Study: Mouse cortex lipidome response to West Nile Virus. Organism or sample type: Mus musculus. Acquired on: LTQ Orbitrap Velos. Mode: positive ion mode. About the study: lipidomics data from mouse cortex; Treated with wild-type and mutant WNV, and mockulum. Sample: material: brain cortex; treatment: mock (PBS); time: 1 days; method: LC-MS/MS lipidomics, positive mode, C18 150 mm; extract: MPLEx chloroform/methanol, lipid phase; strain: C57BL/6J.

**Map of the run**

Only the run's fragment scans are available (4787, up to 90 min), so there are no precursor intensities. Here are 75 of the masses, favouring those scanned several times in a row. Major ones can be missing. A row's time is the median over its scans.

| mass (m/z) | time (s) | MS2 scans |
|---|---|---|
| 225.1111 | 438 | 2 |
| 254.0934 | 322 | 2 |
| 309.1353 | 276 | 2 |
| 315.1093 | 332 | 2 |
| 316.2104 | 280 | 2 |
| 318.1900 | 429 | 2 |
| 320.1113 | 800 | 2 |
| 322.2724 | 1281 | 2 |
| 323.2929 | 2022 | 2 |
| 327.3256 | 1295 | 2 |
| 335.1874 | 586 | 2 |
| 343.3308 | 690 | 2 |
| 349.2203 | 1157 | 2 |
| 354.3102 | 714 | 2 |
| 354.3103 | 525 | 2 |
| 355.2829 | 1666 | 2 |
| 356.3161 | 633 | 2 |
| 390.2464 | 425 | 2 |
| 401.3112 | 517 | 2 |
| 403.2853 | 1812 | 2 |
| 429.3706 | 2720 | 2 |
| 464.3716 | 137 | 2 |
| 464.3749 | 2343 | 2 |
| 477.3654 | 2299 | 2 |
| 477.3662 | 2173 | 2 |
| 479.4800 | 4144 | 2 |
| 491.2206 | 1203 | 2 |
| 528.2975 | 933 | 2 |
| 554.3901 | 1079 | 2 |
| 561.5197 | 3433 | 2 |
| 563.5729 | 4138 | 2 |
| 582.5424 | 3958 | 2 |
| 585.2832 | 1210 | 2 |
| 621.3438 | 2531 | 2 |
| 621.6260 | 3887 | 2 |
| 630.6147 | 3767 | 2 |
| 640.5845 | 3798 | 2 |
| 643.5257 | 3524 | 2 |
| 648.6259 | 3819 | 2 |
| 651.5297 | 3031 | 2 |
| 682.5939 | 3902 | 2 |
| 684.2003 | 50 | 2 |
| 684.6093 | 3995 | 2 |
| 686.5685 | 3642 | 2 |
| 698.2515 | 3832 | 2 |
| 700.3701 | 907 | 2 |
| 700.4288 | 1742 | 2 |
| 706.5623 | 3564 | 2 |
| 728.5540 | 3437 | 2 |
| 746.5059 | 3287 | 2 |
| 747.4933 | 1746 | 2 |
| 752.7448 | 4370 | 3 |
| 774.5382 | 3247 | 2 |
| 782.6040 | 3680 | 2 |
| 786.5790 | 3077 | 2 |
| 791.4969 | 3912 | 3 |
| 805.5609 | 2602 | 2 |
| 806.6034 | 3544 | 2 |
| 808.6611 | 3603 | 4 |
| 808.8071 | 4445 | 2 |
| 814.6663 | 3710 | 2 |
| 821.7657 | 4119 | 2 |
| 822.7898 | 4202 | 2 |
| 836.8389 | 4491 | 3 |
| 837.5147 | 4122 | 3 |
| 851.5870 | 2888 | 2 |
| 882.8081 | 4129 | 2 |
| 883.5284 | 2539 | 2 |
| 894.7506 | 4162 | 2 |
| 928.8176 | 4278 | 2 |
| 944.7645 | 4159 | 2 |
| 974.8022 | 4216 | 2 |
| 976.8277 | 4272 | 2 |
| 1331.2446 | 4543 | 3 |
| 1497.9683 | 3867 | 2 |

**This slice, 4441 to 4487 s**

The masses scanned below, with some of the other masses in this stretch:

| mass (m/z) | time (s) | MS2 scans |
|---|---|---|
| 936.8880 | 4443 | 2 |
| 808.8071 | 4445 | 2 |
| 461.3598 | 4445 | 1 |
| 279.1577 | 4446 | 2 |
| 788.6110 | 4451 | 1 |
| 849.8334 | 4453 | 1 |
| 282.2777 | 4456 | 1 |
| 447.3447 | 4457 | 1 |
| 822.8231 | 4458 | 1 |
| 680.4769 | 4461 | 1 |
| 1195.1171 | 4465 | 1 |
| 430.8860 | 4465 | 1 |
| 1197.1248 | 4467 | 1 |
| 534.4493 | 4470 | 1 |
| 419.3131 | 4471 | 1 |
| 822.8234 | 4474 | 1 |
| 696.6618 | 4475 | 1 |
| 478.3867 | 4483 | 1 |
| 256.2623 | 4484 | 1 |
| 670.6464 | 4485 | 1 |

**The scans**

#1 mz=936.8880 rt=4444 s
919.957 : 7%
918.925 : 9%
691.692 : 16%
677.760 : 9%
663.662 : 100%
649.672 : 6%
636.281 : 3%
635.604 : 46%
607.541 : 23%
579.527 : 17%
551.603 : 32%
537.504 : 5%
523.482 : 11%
Likely formula C59H114O6 ([M+NH4]+, ion C59H118NO6+).

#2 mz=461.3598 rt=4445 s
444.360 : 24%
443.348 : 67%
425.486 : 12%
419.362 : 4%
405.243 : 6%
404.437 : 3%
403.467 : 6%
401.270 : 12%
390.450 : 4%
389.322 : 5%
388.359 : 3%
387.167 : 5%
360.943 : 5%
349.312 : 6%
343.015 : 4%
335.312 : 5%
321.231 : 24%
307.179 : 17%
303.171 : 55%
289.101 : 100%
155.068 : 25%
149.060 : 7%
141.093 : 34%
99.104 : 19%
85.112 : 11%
Ion formula C29H49O4+; adduct and structure open. A better scan would help confirm this. Some main peaks are unassigned, so the spectrum may be mixed.

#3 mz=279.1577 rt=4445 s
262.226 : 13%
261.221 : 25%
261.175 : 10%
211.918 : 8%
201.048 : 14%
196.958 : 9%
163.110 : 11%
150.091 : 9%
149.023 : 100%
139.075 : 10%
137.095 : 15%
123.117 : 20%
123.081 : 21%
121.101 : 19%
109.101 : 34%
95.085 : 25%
Likely formula C16H22O4 ([M+H]+, ion C16H23O4+). Confidence 0.96. Likely class: Benzene and substituted derivatives.
Assigned peaks:
  95.085 C7H11+
  109.101 C8H13+
  121.101 C9H13+
  123.081 C8H11O+
  123.117 C9H15+
  137.095 C9H13O+
  139.075 C8H11O2+
  149.023 C8H5O3+

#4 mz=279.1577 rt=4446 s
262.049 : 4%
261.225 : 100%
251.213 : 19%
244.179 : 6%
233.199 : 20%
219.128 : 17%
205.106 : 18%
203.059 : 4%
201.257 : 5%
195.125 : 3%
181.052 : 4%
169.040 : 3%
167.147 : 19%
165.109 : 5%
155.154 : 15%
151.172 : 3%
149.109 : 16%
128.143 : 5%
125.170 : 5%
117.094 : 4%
Ion formula C16H23O4+; adduct and structure open. A better scan would help confirm this. Some main peaks are unassigned, so the spectrum may be mixed.

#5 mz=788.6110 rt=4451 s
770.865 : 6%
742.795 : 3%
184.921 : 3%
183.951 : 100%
Best ion formula, uncertain: C44H87NO8P+. A better scan would help confirm this.

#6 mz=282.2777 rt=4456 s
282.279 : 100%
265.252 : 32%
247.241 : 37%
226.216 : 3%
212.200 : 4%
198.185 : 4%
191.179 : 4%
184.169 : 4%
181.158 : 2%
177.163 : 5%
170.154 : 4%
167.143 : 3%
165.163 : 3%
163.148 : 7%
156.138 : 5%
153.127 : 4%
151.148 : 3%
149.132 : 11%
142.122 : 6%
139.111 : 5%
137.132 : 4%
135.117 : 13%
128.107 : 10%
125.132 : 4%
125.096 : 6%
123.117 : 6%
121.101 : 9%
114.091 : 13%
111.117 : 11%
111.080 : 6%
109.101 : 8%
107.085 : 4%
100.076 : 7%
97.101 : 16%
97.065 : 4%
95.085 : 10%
A weak lead: FA 18:1 amide, C18H35NO, [M+H]+. Confidence 0.50.
Assigned peaks:
  95.085 C7H11+
  97.065 C6H9O+
  97.101 C7H13+
  100.076 C5H10NO+
  107.085 C8H11+
  109.101 C8H13+
  111.080 C7H11O+
  111.117 C8H15+
  114.091 C6H12NO+
  121.101 C9H13+
  123.117 C9H15+
  125.096 C8H13O+
  125.132 C9H17+
  128.107 C7H14NO+
  135.117 C10H15+
  137.132 C10H17+
  139.111 C9H15O+
  142.122 C8H16NO+
  149.132 C11H17+
  151.148 C11H19+
  153.127 C10H17O+
  156.138 C9H18NO+
  165.163 C12H21+
  167.143 C11H19O+
  170.154 C10H20NO+
  181.158 C12H21O+
  184.169 C11H22NO+ loss of C7H14
  198.185 C12H24NO+ loss of C6H12
  212.200 C13H26NO+ loss of C5H10
  226.216 C14H28NO+ loss of C4H8
  247.241 C18H31+ loss of H2O + NH3
  265.252 C18H33O+ loss of NH3
  282.279 C18H36NO+ precursor

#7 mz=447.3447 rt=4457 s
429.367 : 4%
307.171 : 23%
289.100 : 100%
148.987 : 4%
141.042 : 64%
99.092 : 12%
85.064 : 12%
Best ion formula, uncertain: C28H47O4+. A better scan would help confirm this. Some main peaks are unassigned, so the spectrum may be mixed.

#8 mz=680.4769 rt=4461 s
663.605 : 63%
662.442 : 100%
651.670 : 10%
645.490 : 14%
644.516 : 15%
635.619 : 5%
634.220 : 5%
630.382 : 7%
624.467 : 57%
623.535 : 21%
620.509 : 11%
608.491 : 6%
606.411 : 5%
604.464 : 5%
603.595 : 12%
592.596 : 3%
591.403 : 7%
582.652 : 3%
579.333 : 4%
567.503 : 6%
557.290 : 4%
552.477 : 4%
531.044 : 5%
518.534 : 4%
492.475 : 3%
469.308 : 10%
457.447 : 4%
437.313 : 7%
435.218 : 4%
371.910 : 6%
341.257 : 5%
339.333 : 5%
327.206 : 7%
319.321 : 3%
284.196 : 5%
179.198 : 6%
Best ion formula, uncertain: C42H67NO4P+. Another ion of the same compound would help confirm this. Confidence 0.88.
Assigned peaks:
  284.196 C12H31NO4P+
  327.206 C18H32O3P+
  624.467 C40H65O3P+•
  662.442 C42H63O4P+•

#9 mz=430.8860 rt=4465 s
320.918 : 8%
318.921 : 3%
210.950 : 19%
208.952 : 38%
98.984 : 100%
Reads as inorganic or metal-containing ion. Confidence 0.80.

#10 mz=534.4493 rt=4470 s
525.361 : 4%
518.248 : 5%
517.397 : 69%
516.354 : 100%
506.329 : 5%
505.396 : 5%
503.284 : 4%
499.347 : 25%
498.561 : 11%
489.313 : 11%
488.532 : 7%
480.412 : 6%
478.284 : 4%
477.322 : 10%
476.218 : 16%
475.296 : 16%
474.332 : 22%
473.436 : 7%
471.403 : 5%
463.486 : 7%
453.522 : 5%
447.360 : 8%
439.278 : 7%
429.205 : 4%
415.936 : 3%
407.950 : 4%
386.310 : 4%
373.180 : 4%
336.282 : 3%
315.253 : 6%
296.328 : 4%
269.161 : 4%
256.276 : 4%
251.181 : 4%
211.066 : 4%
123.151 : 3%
Best ion formula, uncertain: C33H60NO4+. A better scan would help confirm this. Some main peaks are unassigned, so the spectrum may be mixed.

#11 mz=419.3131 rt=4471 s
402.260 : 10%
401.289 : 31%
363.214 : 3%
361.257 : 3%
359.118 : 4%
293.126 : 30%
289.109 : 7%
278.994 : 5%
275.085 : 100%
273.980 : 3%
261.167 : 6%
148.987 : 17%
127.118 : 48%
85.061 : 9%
Ion formula C26H43O4+; adduct and structure open. A better scan would help confirm this. Some main peaks are unassigned, so the spectrum may be mixed.

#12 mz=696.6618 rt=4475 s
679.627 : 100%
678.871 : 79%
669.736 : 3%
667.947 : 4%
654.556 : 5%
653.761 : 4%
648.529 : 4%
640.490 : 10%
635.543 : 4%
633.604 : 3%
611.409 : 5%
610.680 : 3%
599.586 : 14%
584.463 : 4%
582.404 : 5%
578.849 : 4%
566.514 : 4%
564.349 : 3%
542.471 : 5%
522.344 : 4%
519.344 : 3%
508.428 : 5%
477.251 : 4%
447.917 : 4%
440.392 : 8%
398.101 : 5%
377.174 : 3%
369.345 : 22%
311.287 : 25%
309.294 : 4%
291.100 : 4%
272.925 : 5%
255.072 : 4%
Best ion formula, uncertain: C47H86NO2+.

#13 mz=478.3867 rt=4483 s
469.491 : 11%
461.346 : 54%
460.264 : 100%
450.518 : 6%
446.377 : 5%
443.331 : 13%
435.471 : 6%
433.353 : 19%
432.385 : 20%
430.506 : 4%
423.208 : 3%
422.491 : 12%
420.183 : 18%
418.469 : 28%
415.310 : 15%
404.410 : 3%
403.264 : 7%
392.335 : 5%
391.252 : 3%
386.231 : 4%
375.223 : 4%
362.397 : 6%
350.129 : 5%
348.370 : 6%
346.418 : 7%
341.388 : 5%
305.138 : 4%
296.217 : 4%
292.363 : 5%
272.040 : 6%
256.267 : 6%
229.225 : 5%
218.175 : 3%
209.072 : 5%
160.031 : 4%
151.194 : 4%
Best ion formula, uncertain: C29H52NO4+.

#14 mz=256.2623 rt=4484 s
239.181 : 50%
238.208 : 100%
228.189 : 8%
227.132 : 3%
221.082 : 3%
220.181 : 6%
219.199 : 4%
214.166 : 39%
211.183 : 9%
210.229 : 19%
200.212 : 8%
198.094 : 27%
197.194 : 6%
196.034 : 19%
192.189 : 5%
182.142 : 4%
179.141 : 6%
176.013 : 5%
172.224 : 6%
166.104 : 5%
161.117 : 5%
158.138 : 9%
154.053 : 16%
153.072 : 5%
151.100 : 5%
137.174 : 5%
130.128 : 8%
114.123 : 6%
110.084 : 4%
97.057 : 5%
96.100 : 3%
Best ion formula, uncertain: C16H34NO+. Some main peaks are unassigned, so the spectrum may be mixed.

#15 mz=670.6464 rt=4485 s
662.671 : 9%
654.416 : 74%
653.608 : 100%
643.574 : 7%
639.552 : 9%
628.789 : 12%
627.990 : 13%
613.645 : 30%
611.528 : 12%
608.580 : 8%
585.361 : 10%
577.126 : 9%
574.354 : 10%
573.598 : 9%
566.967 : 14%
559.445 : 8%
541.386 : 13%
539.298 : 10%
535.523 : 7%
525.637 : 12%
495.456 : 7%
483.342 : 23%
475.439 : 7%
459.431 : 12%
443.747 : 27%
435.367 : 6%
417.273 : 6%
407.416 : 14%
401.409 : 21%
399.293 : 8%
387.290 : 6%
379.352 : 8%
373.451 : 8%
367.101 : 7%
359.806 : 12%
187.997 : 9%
Best ion formula, uncertain: C45H84NO2+. Some main peaks are unassigned, so the spectrum may be mixed.

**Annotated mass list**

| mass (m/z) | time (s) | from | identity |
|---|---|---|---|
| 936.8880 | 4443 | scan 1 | probably C59H114O6 [M+NH4]+ |
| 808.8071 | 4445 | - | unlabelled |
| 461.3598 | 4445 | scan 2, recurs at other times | probably C29H49O4+ (the spectrum may be mixed) (perhaps background, or a peak's tail) |
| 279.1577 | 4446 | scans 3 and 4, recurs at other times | probably C16H22O4 [M+H]+ (perhaps background, or a peak's tail) |
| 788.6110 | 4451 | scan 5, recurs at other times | tentatively C44H87NO8P+ (perhaps background, or a peak's tail) |
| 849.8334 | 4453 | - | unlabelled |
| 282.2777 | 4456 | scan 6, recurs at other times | tentatively FA 18:1 amide, C18H35NO [M+H]+, usually a lab contaminant (perhaps background, or a peak's tail) |
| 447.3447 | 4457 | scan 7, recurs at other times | tentatively C28H47O4+ (the spectrum may be mixed) (perhaps background, or a peak's tail) |
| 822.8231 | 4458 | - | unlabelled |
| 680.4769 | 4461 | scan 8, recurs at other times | tentatively C42H67NO4P+ (perhaps background, or a peak's tail) |
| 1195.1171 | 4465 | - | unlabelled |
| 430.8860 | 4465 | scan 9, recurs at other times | probably an inorganic or metal-containing ion (perhaps background, or a peak's tail) |
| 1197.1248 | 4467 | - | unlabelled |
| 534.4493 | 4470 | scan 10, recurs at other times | tentatively C33H60NO4+ (the spectrum may be mixed) (perhaps background, or a peak's tail) |
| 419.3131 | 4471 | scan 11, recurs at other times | probably C26H43O4+ (the spectrum may be mixed) (perhaps background, or a peak's tail) |
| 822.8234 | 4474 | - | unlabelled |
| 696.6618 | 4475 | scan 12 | tentatively C47H86NO2+ |
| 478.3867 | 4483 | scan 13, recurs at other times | tentatively C29H52NO4+ (perhaps background, or a peak's tail) |
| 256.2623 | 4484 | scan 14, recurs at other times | tentatively C16H34NO+ (the spectrum may be mixed) (perhaps background, or a peak's tail) |
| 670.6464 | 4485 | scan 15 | tentatively C45H84NO2+ (the spectrum may be mixed) |